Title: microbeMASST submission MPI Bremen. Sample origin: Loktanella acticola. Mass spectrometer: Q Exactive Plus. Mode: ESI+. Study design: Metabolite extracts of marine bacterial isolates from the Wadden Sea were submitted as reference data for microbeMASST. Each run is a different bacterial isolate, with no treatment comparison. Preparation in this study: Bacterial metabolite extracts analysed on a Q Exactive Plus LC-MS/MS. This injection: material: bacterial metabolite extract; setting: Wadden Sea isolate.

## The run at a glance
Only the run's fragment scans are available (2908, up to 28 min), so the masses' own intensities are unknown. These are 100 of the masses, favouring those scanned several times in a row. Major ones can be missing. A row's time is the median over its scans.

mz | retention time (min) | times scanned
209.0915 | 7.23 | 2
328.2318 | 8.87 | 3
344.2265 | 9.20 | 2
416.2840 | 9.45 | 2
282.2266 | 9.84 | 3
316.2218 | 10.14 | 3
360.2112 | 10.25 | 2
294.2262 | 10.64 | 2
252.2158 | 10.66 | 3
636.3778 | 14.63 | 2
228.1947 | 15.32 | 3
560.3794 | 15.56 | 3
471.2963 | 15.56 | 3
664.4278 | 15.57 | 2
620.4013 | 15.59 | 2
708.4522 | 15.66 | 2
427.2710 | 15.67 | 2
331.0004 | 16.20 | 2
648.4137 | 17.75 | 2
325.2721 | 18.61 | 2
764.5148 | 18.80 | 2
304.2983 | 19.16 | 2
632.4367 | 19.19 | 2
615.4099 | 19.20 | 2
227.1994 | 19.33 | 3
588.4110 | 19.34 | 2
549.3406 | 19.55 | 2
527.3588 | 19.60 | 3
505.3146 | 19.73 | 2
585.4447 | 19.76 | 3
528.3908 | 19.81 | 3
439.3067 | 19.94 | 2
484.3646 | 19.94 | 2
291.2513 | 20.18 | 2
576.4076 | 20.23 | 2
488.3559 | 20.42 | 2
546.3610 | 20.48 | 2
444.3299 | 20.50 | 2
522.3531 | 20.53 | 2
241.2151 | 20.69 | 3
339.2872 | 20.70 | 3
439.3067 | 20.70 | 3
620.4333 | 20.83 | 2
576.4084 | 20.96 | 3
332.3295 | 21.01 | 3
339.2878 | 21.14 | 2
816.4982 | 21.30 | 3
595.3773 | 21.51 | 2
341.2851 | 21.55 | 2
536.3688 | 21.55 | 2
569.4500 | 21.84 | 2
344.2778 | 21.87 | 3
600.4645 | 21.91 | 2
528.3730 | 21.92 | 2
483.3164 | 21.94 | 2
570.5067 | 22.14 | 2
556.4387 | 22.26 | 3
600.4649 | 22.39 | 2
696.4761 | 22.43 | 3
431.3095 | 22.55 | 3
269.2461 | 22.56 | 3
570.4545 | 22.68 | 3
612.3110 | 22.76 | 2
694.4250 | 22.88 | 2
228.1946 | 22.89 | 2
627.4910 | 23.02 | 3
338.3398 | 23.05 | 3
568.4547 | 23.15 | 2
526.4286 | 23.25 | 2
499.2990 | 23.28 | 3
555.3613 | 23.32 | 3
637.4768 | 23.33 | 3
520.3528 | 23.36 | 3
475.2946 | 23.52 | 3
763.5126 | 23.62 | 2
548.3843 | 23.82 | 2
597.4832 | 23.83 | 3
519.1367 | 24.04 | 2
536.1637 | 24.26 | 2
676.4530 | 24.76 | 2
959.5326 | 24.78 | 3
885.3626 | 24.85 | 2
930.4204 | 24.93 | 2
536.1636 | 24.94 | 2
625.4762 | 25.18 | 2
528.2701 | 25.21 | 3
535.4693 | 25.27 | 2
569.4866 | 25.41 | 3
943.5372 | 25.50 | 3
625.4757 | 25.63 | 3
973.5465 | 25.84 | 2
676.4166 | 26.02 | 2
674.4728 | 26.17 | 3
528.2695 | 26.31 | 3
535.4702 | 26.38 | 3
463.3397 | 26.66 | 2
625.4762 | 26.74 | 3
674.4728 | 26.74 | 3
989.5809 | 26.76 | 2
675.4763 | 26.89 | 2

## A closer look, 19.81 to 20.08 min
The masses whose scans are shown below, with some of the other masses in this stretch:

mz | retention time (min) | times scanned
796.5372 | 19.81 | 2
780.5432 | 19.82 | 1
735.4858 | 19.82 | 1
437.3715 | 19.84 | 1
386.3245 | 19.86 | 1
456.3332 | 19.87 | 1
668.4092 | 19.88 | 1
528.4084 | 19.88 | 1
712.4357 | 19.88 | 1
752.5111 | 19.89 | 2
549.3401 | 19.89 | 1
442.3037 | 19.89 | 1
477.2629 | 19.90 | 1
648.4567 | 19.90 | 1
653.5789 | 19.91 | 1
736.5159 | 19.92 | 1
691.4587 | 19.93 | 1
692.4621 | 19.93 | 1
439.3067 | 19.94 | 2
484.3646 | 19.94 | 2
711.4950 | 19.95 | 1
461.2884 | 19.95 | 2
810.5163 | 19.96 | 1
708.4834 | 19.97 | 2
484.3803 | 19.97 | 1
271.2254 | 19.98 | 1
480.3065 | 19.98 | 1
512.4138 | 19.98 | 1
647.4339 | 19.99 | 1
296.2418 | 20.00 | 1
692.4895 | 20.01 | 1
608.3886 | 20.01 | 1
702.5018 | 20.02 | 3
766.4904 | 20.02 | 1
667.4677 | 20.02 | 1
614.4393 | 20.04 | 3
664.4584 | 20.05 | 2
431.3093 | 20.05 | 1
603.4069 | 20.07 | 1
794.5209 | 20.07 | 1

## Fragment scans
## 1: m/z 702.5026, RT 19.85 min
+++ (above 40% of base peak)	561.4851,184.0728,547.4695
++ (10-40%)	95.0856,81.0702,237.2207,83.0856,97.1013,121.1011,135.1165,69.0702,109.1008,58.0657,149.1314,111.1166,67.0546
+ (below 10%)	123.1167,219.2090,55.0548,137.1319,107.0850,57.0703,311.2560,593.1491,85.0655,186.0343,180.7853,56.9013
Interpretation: Composition C38H73NO8P+; not identified further. Likely class: Glycerophospholipids.
Peaks: 55.0548: C4H7+; 57.0703: C4H9+; 58.0657: C3H8N+; 67.0546: C5H7+; 69.0702: C5H9+; 81.0702: C6H9+; 83.0856: C6H11+; 85.0655: C5H9O+; 95.0856: C7H11+; 97.1013: C7H13+; 107.0850: C8H11+; 109.1008: C8H13+; 111.1166: C8H15+; 121.1011: C9H13+; 123.1167: C9H15+; 135.1165: C10H15+; 137.1319: C10H17+; 149.1314: C11H17+; 184.0728: C5H15NO4P+; 237.2207: C16H29O+; 547.4695: C35H63O4+ (loss of C3H10NO4P); 561.4851: C36H65O4+ (loss of C2H8NO4P)

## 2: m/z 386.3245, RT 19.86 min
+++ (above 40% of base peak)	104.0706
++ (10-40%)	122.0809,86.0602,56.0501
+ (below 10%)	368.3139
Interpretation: Composition C22H44NO4+; not identified further. Likely class: Fatty Acyls.
Peaks: 56.0501: C3H6N+; 86.0602: C4H8NO+; 104.0706: C4H10NO2+; 122.0809: C4H12NO3+; 368.3139: C22H42NO3+ (loss of H2O)

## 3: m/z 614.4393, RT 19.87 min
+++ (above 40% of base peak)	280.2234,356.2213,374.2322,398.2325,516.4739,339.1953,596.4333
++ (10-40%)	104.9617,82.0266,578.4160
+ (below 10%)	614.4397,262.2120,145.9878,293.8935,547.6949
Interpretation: Best ion formula, uncertain: C32H65NNaO6S+.
Candidates for C32H65NO6S [M+Na]+, with the chance of each: CC(C)CCCCCCCCCCCC(O)C(CS(=O)(=O)O)NC(=O)C(O)CCCCCCCCCCC(C)C 0.19; not listed 0.81
Peaks: 82.0266: C2H5NNaO+; 104.9617: H2NaO3S+; 145.9878: C2H5NNaO3S+; 280.2234: C15H31NNaO2+; 339.1953: C17H32NaO3S+; 356.2213: C17H35NNaO3S+; 374.2322: C17H37NNaO4S+; 398.2325: C19H37NNaO4S+; 516.4739: C32H63NNaO2+ (loss of H2O4S); 614.4397: C32H65NNaO6S+ (precursor)

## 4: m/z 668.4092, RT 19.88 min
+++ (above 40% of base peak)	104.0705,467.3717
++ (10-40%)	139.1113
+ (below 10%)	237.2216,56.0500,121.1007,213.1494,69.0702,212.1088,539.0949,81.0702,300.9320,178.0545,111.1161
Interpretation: Ranked ion formulas (unconfirmed): C32H63NO11P+ 0.74. If right, neutral C32H62NO11P, [M+H]+. If C32H63NO11P+: fragment formulas: 467.3717 C28H51O5+, 237.2216 C16H29O+, 139.1113 C9H15O+, 121.1007 C9H13+, 104.0705 C4H10NO2+, 69.0702 C5H9+, 56.0500 C3H6N+. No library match.

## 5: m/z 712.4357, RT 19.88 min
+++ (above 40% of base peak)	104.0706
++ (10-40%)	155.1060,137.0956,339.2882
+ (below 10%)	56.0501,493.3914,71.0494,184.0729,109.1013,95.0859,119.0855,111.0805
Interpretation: Ranked ion formulas (unconfirmed): C34H67NO12P+ 0.69; C39H63NNaO9+ 0.11. If right, neutral C34H66NO12P, [M+H]+. If C34H67NO12P+: assigned product ions: 339.2882 C21H39O3+, 184.0729 C5H15NO4P+, 155.1060 C9H15O2+, 137.0956 C9H13O+, 109.1013 C8H13+, 104.0706 C4H10NO2+, 71.0494 C4H7O+, 56.0501 C3H6N+. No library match.

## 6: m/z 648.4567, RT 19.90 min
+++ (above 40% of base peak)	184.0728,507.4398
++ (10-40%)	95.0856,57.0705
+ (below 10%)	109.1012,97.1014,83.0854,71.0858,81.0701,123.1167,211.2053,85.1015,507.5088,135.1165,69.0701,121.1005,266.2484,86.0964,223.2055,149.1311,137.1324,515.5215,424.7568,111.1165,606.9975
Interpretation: Composition C34H67NO8P+; not identified further. Likely class: Glycerophospholipids.
Peaks: 57.0705: C4H9+; 71.0858: C5H11+; 81.0701: C6H9+; 83.0854: C6H11+; 95.0856: C7H11+; 97.1014: C7H13+; 109.1012: C8H13+; 123.1167: C9H15+; 184.0728: C5H15NO4P+; 211.2053: C14H27O+; 507.4398: C32H59O4+ (loss of C2H8NO4P)

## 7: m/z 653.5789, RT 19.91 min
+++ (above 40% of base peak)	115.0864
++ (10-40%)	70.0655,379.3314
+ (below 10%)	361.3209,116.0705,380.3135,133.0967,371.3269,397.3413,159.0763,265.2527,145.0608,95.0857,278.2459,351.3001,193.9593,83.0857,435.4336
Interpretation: C39H77N2O5+; most likely C39H76N2O5 as [M+H]+. No structure assigned. Likely class: Carboxylic acids and derivatives.
Candidates for C39H76N2O5 [M+H]+, with the chance of each: CCCCCCCCCCCCCCCC(=O)OC(CCCCCCCCCCCCCCC)CC(=O)NC(CCCN)C(=O)O 0.45; not listed 0.55
Peaks: 70.0655: C4H8N+; 115.0864: C5H11N2O+; 116.0705: C5H10NO2+; 379.3314: C23H43N2O2+

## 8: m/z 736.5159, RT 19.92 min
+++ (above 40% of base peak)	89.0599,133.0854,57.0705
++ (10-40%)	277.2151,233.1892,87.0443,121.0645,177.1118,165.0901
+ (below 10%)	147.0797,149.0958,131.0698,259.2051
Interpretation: Best ion formula, uncertain: C38H74NO12+.
Candidates for C38H70O12 [M+NH4]+, with the chance of each: CCOCCOCCOCCOCCOCCOCCOCCOCCOCCOCCOCCOc1ccc(C(C)(C)CC(C)(C)C)cc1 (in silico) 0.17; not listed 0.83
Peaks: 57.0705: C4H9+; 87.0443: C4H7O2+; 89.0599: C4H9O2+; 121.0645: C8H9O+; 131.0698: C6H11O3+; 133.0854: C6H13O3+; 147.0797: C10H11O+; 149.0958: C10H13O+; 165.0901: C10H13O2+; 177.1118: C8H17O4+; 233.1892: C16H25O+; 277.2151: C18H29O2+

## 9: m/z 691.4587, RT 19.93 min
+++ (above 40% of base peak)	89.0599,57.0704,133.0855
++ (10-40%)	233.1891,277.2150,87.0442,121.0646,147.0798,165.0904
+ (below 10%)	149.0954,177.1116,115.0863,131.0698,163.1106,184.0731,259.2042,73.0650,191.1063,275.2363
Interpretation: Tentatively Octoxynol-11, CC(C)(C)CC(C)(C)c1ccc(OCCOCCOCCOCCOCCOCCOCCOCCOCCOCCOCCO)cc1 (C36H66O12, [M+H]+). Likely class: Benzene and substituted derivatives.
Candidates for C36H66O12 [M+H]+, with the chance of each: Octoxynol-11, CC(C)(C)CC(C)(C)c1ccc(OCCOCCOCCOCCOCCOCCOCCOCCOCCOCCOCCO)cc1 0.53; CCCCCCCCc1ccc(OCCOCCOCCOCCOCCOCCOCCOCCOCCOCCOCCO)cc1 0.05; not listed 0.42
Peaks: 57.0704: C4H9+; 87.0442: C4H7O2+; 89.0599: C4H9O2+; 121.0646: C8H9O+; 131.0698: C6H11O3+; 133.0855: C6H13O3+; 147.0798: C10H11O+; 149.0954: C10H13O+; 165.0904: C10H13O2+; 177.1116: C8H17O4+; 233.1891: C16H25O+; 277.2150: C18H29O2+

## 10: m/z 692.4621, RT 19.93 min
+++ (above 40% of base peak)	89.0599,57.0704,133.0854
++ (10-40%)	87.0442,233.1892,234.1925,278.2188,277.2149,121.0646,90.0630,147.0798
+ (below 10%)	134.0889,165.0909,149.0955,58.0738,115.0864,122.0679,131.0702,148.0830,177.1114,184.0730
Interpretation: Best ion formula, uncertain: C36H67O12+. The selected precursor is its M+1 isotope peak.

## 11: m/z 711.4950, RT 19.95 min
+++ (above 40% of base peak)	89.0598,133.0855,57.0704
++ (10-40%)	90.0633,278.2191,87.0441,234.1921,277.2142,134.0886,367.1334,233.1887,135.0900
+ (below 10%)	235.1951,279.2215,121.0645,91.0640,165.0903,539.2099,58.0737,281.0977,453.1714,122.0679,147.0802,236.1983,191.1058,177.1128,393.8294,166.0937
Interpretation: Small ions: 133.0855 C6H13O3+, 121.0645 C8H9O+, 89.0598 C4H9O2+, 87.0441 C4H7O2+. No confident formula. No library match.

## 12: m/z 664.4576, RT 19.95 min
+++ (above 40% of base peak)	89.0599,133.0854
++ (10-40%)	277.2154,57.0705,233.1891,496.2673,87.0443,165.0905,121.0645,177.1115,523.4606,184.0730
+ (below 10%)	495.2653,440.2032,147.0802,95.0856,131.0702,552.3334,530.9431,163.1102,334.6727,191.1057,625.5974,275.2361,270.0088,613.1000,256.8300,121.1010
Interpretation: C34H66NO11+; most likely C34H62O11 as [M+NH4]+. No structure assigned.
Candidates for C34H62O11 [M+NH4]+, with the chance of each: Oxtoxynol-10, CC(C)(C)CC(C)(C)c1ccc(OCCOCCOCCOCCOCCOCCOCCOCCOCCOCCO)cc1 0.48; CCCCCCCCc1ccc(OCCOCCOCCOCCOCCOCCOCCOCCOCCOCCO)cc1 0.10; not listed 0.42
Peaks: 57.0705: C4H9+; 87.0443: C4H7O2+; 89.0599: C4H9O2+; 95.0856: C7H11+; 121.0645: C8H9O+; 133.0854: C6H13O3+; 147.0802: C10H11O+; 165.0905: C10H13O2+; 177.1115: C8H17O4+; 233.1891: C16H25O+; 277.2154: C18H29O2+

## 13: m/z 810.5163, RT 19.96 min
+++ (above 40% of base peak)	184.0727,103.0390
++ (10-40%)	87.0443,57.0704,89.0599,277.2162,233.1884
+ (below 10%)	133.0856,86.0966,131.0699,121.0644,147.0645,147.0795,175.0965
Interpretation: Small ions: 133.0856 C6H13O3+, 103.0390 C4H7O3+, 89.0599 C4H9O2+, 87.0443 C4H7O2+, 86.0966 C5H12N+, 57.0704 C4H9+. No confident formula. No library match.

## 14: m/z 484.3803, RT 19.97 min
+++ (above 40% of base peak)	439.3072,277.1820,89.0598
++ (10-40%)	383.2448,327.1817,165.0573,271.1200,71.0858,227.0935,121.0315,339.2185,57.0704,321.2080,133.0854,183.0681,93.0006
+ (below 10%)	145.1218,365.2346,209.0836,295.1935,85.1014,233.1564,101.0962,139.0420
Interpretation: Small ions: 145.1218 C8H17O2+, 133.0854 C6H13O3+, 89.0598 C4H9O2+, 71.0858 C5H11+. No confident formula. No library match.

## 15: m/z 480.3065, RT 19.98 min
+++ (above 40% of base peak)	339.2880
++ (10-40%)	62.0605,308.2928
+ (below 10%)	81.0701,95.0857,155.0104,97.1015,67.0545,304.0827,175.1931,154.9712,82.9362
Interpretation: LPE 18:1, C23H46NO7P, [M+H]+; lysophosphatidylethanolamine by its class-specific fragments.
Peaks: 62.0605: C2H8NO+; 81.0701: C6H9+; 95.0857: C7H11+; 155.0104: C3H8O5P+; 339.2880: C21H39O3+ (loss of C2H8NO4P)

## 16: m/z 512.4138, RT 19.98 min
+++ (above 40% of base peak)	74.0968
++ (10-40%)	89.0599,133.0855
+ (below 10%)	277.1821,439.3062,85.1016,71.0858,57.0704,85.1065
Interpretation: Best ion formula, uncertain: C26H58NO8+. Likely class: Organooxygen compounds.
Peaks: 57.0704: C4H9+; 71.0858: C5H11+; 85.1016: C6H13+; 89.0599: C4H9O2+; 133.0855: C6H13O3+

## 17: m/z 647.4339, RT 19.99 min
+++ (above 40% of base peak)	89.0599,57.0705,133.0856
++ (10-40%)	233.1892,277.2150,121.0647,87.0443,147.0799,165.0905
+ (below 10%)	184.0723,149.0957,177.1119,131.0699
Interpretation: Appears at about the same time as scan 12, and together they fit one molecule, C34H62O11, as [M+NH4]+ there and [M+H]+ here. So this ion is probably C34H63O11+.
Peaks: 57.0705: C4H9+; 87.0443: C4H7O2+; 89.0599: C4H9O2+; 121.0647: C8H9O+; 133.0856: C6H13O3+; 147.0799: C10H11O+; 149.0957: C10H13O+; 165.0905: C10H13O2+; 177.1119: C8H17O4+; 233.1892: C16H25O+; 277.2150: C18H29O2+

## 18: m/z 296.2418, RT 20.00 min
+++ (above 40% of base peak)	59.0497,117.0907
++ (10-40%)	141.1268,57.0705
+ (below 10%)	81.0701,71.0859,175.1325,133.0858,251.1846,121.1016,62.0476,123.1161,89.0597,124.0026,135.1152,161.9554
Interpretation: Best ion formula, uncertain: C14H34NO5+.
Peaks: 57.0705: C4H9+; 59.0497: C3H7O+; 71.0859: C5H11+; 81.0701: C6H9+; 89.0597: C4H9O2+; 117.0907: C6H13O2+; 121.1016: C9H13+; 123.1161: C9H15+; 133.0858: C6H13O3+; 141.1268: C9H17O+; 251.1846: C12H27O5+ (loss of C2H7N)

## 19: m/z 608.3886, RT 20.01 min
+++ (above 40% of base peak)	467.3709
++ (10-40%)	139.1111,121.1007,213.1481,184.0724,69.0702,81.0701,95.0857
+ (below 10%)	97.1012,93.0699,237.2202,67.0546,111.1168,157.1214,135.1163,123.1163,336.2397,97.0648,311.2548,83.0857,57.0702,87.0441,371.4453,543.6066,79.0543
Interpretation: Composition C30H59NO9P+; not identified further. Likely class: Glycerophospholipids.
Peaks: 67.0546: C5H7+; 69.0702: C5H9+; 81.0701: C6H9+; 93.0699: C7H9+; 95.0857: C7H11+; 97.1012: C7H13+; 111.1168: C8H15+; 121.1007: C9H13+; 139.1111: C9H15O+; 184.0724: C5H15NO4P+; 213.1481: C12H21O3+; 237.2202: C16H29O+; 467.3709: C28H51O5+ (loss of C2H8NO4P)

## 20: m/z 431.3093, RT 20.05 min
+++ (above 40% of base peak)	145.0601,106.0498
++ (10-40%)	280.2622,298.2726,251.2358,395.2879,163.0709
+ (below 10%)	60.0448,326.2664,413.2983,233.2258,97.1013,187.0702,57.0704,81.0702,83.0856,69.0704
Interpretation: C22H43N2O6+; most likely C22H42N2O6 as [M+H]+. No structure assigned. Likely class: Carboxylic acids and derivatives.
Peaks: 60.0448: C2H6NO+; 106.0498: C3H8NO3+; 145.0601: C5H9N2O3+; 163.0709: C5H11N2O4+; 233.2258: C17H29+ (loss of C5H14N2O6); 251.2358: C17H31O+ (loss of C5H12N2O5); 280.2622: C18H34NO+ (loss of C4H9NO5); 298.2726: C18H36NO2+ (loss of C4H7NO4)

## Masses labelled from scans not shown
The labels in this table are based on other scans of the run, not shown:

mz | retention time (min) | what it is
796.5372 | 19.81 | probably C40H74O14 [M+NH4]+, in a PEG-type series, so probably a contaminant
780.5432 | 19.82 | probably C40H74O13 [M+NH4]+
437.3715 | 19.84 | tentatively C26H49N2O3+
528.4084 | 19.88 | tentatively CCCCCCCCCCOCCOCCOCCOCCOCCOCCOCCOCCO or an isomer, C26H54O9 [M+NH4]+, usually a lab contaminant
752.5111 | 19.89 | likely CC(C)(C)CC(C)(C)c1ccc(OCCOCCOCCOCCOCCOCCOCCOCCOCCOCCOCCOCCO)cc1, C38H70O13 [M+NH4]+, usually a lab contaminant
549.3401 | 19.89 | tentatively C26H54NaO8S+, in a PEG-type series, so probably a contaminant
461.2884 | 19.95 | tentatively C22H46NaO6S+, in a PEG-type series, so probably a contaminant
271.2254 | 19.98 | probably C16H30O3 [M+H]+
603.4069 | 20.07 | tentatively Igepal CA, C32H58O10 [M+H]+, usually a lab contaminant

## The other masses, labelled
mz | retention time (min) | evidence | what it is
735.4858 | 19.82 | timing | probably [M+H]+ of the molecule that gives 752.5111 (C38H70O13), usually a lab contaminant
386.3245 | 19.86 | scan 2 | C22H44NO4+
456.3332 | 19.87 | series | likely a PEG-type polymer or detergent, one of a series with steps of C2H4O
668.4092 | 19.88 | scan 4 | unknown
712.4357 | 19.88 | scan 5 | unknown
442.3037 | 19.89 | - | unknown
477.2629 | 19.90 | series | likely a PEG-type polymer or detergent, one of a series with steps of C2H4O
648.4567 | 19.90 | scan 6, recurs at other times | C34H67NO8P+ (perhaps background, or a peak's tail)
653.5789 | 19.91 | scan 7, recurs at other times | probably C39H76N2O5 [M+H]+ (perhaps background, or a peak's tail)
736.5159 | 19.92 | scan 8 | tentatively C38H74NO12+
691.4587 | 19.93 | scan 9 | tentatively Octoxynol-11, C36H66O12 [M+H]+, usually a lab contaminant
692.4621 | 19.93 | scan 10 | perhaps an isotope peak of C36H67O12+
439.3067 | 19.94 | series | likely a PEG-type polymer or detergent, one of a series with steps of C2H4O
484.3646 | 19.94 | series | likely a PEG-type polymer or detergent, one of a series with steps of C2H4O
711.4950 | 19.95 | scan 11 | unknown
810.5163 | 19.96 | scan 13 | unknown
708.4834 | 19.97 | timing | probably [M+NH4]+ of the molecule that gives 691.4587 (tentatively Octoxynol-11), usually a lab contaminant
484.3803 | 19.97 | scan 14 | unknown
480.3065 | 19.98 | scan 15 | LPE 18:1, C23H46NO7P [M+H]+
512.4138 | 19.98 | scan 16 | tentatively C26H58NO8+
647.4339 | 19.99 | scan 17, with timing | probably [M+H]+ of the molecule that gives 664.4584 (C34H62O11), in a PEG-type series, so probably a contaminant
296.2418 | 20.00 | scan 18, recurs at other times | tentatively C14H34NO5+ (perhaps background, or a peak's tail)
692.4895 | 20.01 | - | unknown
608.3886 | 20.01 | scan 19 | C30H59NO9P+
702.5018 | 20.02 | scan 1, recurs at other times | C38H73NO8P+ (perhaps background, or a peak's tail)
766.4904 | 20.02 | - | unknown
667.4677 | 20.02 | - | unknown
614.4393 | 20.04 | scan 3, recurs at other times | tentatively C32H65NNaO6S+ (perhaps background, or a peak's tail)
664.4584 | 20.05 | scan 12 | probably C34H62O11 [M+NH4]+, in a PEG-type series, so probably a contaminant
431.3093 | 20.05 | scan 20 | probably C22H42N2O6 [M+H]+
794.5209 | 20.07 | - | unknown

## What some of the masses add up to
- At 19.89 min, 2 masses probably come from one molecule, likely CC(C)(C)CC(C)(C)c1ccc(OCCOCCOCCOCCOCCOCCOCCOCCOCCOCCOCCOCCO)cc1 (C38H70O13), usually a lab contaminant: 752.5111 [M+NH4]+ and 735.4858 [M+H]+.
- At 19.93 min, 2 masses probably come from one molecule, tentatively Octoxynol-11 (C36H66O12), usually a lab contaminant: 691.4587 [M+H]+ and 708.4834 [M+NH4]+.
- At 20.05 min, 2 masses probably come from one molecule, C34H62O11, in a PEG-type series, so probably a contaminant: 664.4584 [M+NH4]+ and 647.4339 [M+H]+.